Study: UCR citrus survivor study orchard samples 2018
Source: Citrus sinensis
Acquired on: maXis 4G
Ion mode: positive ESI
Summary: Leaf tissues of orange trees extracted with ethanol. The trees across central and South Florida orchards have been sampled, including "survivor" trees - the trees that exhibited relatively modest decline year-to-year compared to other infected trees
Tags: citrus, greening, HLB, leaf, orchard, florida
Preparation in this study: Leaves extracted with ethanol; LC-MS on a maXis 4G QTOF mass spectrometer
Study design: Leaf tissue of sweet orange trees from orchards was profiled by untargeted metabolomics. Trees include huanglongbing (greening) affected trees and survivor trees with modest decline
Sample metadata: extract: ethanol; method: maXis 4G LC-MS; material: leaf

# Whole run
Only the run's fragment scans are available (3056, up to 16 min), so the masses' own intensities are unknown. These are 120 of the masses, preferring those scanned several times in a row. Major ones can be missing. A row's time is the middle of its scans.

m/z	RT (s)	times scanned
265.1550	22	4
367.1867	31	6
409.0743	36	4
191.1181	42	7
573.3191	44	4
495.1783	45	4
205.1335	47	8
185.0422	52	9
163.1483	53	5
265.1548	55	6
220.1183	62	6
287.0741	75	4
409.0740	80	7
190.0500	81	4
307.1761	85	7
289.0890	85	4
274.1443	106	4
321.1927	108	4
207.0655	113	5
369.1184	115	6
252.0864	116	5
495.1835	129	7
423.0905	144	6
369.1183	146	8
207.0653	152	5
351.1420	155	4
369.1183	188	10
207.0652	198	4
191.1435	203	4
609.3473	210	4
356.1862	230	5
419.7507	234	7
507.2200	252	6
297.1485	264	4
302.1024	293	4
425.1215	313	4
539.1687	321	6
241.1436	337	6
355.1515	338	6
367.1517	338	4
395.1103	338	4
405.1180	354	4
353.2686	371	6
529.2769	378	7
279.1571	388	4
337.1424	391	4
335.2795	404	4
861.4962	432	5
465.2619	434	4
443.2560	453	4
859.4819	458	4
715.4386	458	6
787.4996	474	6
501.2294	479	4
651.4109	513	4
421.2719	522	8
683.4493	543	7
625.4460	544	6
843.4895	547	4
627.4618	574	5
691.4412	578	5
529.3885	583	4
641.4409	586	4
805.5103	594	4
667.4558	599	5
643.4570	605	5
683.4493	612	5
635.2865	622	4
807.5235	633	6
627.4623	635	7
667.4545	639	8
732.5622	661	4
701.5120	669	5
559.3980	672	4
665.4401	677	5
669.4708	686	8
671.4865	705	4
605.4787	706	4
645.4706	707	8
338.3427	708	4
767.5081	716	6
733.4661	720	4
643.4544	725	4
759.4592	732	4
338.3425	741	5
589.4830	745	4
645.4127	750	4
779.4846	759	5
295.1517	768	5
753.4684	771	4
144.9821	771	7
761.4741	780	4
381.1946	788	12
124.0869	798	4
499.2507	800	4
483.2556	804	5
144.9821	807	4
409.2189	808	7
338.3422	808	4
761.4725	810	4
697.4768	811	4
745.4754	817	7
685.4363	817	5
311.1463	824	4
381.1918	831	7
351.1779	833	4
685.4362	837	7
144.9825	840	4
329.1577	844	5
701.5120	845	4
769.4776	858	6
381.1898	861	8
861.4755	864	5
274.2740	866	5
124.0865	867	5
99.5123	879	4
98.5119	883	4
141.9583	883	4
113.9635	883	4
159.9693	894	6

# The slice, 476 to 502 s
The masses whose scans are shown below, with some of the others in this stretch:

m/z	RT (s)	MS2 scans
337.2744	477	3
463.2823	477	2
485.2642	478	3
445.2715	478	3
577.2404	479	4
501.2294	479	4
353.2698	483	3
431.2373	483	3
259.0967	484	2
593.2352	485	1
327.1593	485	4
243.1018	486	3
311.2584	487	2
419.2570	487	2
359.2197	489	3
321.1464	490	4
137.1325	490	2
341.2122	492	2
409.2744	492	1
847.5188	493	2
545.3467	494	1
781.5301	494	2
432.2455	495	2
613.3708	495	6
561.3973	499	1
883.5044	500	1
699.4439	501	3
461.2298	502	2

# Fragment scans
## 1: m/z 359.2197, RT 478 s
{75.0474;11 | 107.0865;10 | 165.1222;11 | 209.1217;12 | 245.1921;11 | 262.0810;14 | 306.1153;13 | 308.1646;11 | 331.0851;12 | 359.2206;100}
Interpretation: Best ion formula, uncertain: C20H32NaO4+. A better scan would help confirm this.

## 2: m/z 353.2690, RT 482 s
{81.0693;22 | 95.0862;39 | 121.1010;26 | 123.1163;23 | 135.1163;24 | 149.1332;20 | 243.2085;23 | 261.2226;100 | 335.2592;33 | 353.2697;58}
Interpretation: C21H37O4+; most likely C21H36O4 as [M+H]+. No structure assigned. Class: Fatty Acyls.
Peak formulas, by exact mass: 81.0693 = C6H9+; 95.0862 = C7H11+; 121.1010 = C9H13+; 123.1163 = C9H15+; 135.1163 = C10H15+; 149.1332 = C11H17+; 261.2226 = C18H29O+; 335.2592 = C21H35O3+; 353.2697 = precursor

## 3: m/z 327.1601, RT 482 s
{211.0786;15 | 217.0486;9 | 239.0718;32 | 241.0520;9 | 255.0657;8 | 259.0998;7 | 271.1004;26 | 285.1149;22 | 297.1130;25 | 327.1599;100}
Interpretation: Ion formula C20H23O4+; adduct and structure open. A better scan would help confirm this.

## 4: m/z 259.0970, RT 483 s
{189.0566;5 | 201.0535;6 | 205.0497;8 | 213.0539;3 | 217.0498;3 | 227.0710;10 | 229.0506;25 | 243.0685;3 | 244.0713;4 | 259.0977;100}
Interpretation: Ion formula C15H15O4+; adduct and structure open. Class: Coumarins and derivatives.
Peak formulas, by exact mass: 201.0535 = C12H9O3+; 205.0497 = C11H9O4+; 213.0539 = C13H9O3+; 217.0498 = C12H9O4+; 227.0710 = C14H11O3+; 229.0506 = C13H9O4+; 259.0977 = precursor

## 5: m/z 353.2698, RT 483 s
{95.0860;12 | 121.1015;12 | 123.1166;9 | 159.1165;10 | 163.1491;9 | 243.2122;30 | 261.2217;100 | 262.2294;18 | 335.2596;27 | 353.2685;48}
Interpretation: C21H37O4+; most likely C21H36O4 as [M+H]+. No structure assigned.
Peak formulas, by exact mass: 95.0860 = C7H11+; 121.1015 = C9H13+; 123.1166 = C9H15+; 159.1165 = C12H15+; 261.2217 = C18H29O+; 262.2294 = C18H30O+•; 335.2596 = C21H35O3+; 353.2685 = precursor

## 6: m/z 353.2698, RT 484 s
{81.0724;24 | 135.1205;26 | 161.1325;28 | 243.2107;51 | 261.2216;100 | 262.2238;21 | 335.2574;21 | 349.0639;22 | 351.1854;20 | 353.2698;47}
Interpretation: Tentatively the lipid MG 18:3 (C21H36O4, [M+H]+).
Peak formulas, by exact mass: 161.1325 = C12H17+; 243.2107 = C18H27+; 261.2216 = C18H29O+; 335.2574 = C21H35O3+; 353.2698 = precursor

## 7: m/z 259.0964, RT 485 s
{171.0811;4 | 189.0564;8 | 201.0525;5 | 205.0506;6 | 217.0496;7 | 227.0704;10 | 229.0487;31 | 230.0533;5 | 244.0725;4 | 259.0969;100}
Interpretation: Ion formula C15H15O4+; adduct and structure open. Class: Coumarins and derivatives.
Peak formulas, by exact mass: 171.0811 = C12H11O+; 205.0506 = C11H9O4+; 217.0496 = C12H9O4+; 227.0704 = C14H11O3+; 229.0487 = C13H9O4+; 244.0725 = C14H12O4+•; 259.0969 = precursor

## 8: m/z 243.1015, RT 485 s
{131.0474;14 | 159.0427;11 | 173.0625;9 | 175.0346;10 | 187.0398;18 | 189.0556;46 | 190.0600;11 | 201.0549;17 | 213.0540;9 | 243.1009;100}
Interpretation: Ion formula C15H15O3+; adduct and structure open. Class: Coumarins and derivatives.
Peak formulas, by exact mass: 187.0398 = C11H7O3+; 189.0556 = C11H9O3+; 201.0549 = C12H9O3+; 213.0540 = C13H9O3+; 243.1009 = precursor

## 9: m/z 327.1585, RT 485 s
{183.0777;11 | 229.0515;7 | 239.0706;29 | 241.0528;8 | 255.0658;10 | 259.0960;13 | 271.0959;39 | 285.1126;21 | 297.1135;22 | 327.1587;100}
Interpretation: C20H23O4+; most likely C20H22O4 as [M+H]+. No structure assigned.
Possible structures for C20H22O4 [M+H]+ (probability): 0.29 Dentatin, C=CC(C)(C)c1c2c(c(OC)c3ccc(=O)oc13)C=CC(C)(C)O2; 0.17 C=CC(C)(C)c1c(OC)c2c(c3ccc(=O)oc13)OC(C)(C)C=C2; 0.54 other
Peak formulas, by exact mass: 239.0706 = C15H11O3+; 255.0658 = C15H11O4+; 259.0960 = C15H15O4+; 271.0959 = C16H15O4+; 285.1126 = C17H17O4+; 297.1135 = C18H17O4+; 327.1587 = precursor

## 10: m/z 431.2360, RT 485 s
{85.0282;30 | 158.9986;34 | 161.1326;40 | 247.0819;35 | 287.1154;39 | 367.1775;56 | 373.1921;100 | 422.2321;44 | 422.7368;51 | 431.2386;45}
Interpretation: Fragments with one fitting formula: 161.1326 C12H17+, 85.0282 C4H5O2+. No formula scored well. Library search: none.

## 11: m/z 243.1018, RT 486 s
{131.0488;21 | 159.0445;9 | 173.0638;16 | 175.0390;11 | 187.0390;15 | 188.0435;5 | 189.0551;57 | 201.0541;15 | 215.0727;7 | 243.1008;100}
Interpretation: Ion formula C15H15O3+; adduct and structure open. Class: Coumarins and derivatives.
Peak formulas, by exact mass: 131.0488 = C9H7O+; 159.0445 = C10H7O2+; 175.0390 = C10H7O3+; 187.0390 = C11H7O3+; 189.0551 = C11H9O3+; 201.0541 = C12H9O3+; 243.1008 = precursor

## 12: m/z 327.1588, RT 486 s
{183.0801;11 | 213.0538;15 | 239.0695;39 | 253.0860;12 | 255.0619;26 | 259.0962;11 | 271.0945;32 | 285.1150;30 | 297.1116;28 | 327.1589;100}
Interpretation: C20H23O4+; most likely C20H22O4 as [M+H]+. No structure assigned.

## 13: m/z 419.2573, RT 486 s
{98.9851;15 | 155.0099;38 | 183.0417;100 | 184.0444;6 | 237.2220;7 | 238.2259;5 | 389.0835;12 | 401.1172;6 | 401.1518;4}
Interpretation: Ranked ion formulas (unconfirmed): C21H40O6P+, score 0.22. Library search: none.

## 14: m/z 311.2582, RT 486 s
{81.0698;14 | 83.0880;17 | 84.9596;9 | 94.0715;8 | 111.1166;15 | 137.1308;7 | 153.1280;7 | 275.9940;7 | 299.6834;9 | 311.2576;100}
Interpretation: Ion formula C19H35O3+; adduct and structure open.

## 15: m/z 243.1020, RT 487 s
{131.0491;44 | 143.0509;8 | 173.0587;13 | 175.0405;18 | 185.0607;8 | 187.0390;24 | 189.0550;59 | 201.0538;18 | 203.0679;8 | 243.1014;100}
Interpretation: Ion formula C15H15O3+; adduct and structure open. Class: Coumarins and derivatives.
Peak formulas, by exact mass: 131.0491 = C9H7O+; 173.0587 = C11H9O2+; 185.0607 = C12H9O2+; 187.0390 = C11H7O3+; 189.0550 = C11H9O3+; 201.0538 = C12H9O3+; 243.1014 = precursor

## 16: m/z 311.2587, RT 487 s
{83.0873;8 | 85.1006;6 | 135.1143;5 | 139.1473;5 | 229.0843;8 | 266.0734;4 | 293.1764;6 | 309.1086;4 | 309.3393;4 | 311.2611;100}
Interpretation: Fragments with one fitting formula: 139.1473 C10H19+, 85.1006 C6H13+. No formula scored well. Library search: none.

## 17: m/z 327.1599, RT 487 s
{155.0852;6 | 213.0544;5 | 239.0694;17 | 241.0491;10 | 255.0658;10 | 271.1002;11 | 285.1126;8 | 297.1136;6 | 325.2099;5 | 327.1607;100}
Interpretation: C20H23O4+; most likely C20H22O4 as [M+H]+. No structure assigned.

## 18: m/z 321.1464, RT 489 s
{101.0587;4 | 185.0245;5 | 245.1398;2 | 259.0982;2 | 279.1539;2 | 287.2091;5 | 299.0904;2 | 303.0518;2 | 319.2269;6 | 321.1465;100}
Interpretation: Best ion formula, uncertain: C19H22NaO3+. A better scan would help confirm this.

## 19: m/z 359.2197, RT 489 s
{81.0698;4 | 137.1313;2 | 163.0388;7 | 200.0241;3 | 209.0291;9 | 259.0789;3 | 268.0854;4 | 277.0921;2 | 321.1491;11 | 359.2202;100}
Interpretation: Best ion formula, uncertain: C20H32NaO4+.

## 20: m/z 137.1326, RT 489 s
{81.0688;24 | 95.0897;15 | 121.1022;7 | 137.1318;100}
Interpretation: Ion formula C10H17+; adduct and structure open.

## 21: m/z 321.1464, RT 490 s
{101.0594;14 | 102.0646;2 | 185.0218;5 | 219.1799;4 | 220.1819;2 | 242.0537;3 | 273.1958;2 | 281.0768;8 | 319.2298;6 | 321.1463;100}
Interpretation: Best ion formula, uncertain: C19H22NaO3+. A better scan would help confirm this.

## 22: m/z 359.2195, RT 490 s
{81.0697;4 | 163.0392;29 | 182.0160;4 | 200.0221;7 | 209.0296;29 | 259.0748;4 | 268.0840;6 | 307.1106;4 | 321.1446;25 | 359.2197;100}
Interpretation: Best ion formula, uncertain: C20H32NaO4+.

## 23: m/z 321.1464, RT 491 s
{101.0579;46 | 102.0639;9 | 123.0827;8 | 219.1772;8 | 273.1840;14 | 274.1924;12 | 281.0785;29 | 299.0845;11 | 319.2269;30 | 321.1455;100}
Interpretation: Best ion formula, uncertain: C19H22NaO3+. A better scan would help confirm this.

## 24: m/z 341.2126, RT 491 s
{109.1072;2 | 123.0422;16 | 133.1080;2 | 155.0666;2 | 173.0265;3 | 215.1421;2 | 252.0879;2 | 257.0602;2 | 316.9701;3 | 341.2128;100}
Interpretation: Best ion formula, uncertain: C22H29O3+. A better scan would help confirm this.

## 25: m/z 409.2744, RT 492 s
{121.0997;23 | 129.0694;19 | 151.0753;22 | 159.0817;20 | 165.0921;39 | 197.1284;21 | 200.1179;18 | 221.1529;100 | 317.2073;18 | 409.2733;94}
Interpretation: Best ion formula, uncertain: C27H37O3+.

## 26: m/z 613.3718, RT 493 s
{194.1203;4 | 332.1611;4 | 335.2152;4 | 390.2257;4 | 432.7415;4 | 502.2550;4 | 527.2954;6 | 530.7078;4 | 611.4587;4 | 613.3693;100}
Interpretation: Best ion formula, uncertain: C34H54NaO8+.

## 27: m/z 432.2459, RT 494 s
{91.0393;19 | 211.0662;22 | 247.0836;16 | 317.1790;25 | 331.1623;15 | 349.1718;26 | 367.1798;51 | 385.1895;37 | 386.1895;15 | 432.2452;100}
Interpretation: Fragments with one fitting formula: 91.0393 C3H7O3+. No formula scored well. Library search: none.

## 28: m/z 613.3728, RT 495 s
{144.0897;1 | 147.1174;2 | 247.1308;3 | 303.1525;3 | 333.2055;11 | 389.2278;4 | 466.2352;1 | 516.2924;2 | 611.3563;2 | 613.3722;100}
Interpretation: Ion formula C34H54NaO8+; adduct and structure open. A better scan would help confirm this.
Peak formulas, by exact mass: 147.1174 = C11H15+; 247.1308 = C13H20NaO3+; 389.2278 = C21H34NaO5+; 613.3722 = precursor

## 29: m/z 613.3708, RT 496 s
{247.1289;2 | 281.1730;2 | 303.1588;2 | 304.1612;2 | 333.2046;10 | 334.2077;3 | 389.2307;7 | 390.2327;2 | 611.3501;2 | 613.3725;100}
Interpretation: Ion formula C34H54NaO8+; adduct and structure open. A better scan would help confirm this.
Peak formulas, by exact mass: 247.1289 = C13H20NaO3+; 303.1588 = C18H23O4+; 613.3725 = precursor

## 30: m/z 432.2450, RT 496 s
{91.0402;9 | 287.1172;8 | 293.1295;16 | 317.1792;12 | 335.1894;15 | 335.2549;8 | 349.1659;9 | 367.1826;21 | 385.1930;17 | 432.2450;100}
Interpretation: No formula scored well. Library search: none.

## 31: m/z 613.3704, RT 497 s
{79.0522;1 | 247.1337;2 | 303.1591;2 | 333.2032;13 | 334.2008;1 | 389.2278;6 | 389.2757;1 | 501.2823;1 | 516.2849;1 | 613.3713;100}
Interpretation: Best ion formula, uncertain: C34H54NaO8+.
Peak formulas, by exact mass: 247.1337 = C15H19O3+; 303.1591 = C18H23O4+; 333.2032 = C18H30NaO4+; 389.2278 = C21H34NaO5+; 613.3713 = precursor

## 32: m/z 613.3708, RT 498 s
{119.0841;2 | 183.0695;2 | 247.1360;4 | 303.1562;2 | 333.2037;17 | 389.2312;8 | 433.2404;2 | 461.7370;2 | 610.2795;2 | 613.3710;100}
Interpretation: Ion formula C34H54NaO8+; adduct and structure open. A better scan would help confirm this.
Peak formulas, by exact mass: 303.1562 = C16H24NaO4+; 333.2037 = C18H30NaO4+; 613.3710 = precursor

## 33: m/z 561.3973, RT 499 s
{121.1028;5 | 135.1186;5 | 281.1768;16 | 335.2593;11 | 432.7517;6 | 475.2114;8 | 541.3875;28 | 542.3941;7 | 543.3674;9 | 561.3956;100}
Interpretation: No formula scored well. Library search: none.

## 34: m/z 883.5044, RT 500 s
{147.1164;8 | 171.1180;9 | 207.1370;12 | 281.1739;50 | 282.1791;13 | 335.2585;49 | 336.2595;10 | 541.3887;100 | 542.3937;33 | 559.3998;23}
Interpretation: C46H75O16+; most likely C46H74O16 as [M+H]+. No structure assigned.
Peak formulas, by exact mass: 147.1164 = C11H15+; 207.1370 = C13H19O2+; 281.1739 = C16H25O4+; 335.2585 = C21H35O3+; 541.3887 = C34H53O5+; 559.3998 = C34H55O6+

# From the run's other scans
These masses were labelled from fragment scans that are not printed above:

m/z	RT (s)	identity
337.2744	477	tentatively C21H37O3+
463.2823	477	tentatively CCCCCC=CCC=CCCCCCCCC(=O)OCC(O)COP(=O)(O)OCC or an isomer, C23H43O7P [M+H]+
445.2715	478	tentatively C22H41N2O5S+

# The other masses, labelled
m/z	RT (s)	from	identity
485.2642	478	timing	probably [M+Na]+ of the molecule that gives 463.2823 (tentatively CCCCCC=CCC=CCCCCCCCC(=O)OCC(O)COP(=O)(O)OCC or an isomer)
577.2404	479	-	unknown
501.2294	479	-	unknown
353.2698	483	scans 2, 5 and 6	tentatively MG 18:3, C21H36O4 [M+H]+
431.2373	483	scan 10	unknown
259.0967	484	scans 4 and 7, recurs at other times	C15H15O4+ (perhaps background, or a peak's tail)
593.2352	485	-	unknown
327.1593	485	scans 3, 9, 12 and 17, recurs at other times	probably C20H22O4 [M+H]+ (perhaps background, or a peak's tail)
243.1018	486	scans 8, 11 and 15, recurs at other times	C15H15O3+ (perhaps background, or a peak's tail)
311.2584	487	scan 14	probably C19H35O3+
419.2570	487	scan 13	unknown
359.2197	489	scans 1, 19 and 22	tentatively C20H32NaO4+
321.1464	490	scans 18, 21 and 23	tentatively C19H22NaO3+
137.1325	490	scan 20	probably C10H17+
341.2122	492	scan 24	tentatively C22H29O3+
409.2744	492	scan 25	tentatively C27H37O3+
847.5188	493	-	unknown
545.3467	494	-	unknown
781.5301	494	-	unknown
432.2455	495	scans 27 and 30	unknown
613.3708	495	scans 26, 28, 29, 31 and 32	tentatively C34H54NaO8+
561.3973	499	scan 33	unknown
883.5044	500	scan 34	probably C46H74O16 [M+H]+
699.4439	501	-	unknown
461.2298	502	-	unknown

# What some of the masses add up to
- At 477 s, 2 masses probably come from one molecule, tentatively CCCCCC=CCC=CCCCCCCCC(=O)OCC(O)COP(=O)(O)OCC or an isomer (C23H43O7P): 463.2823 [M+H]+ and 485.2642 [M+Na]+.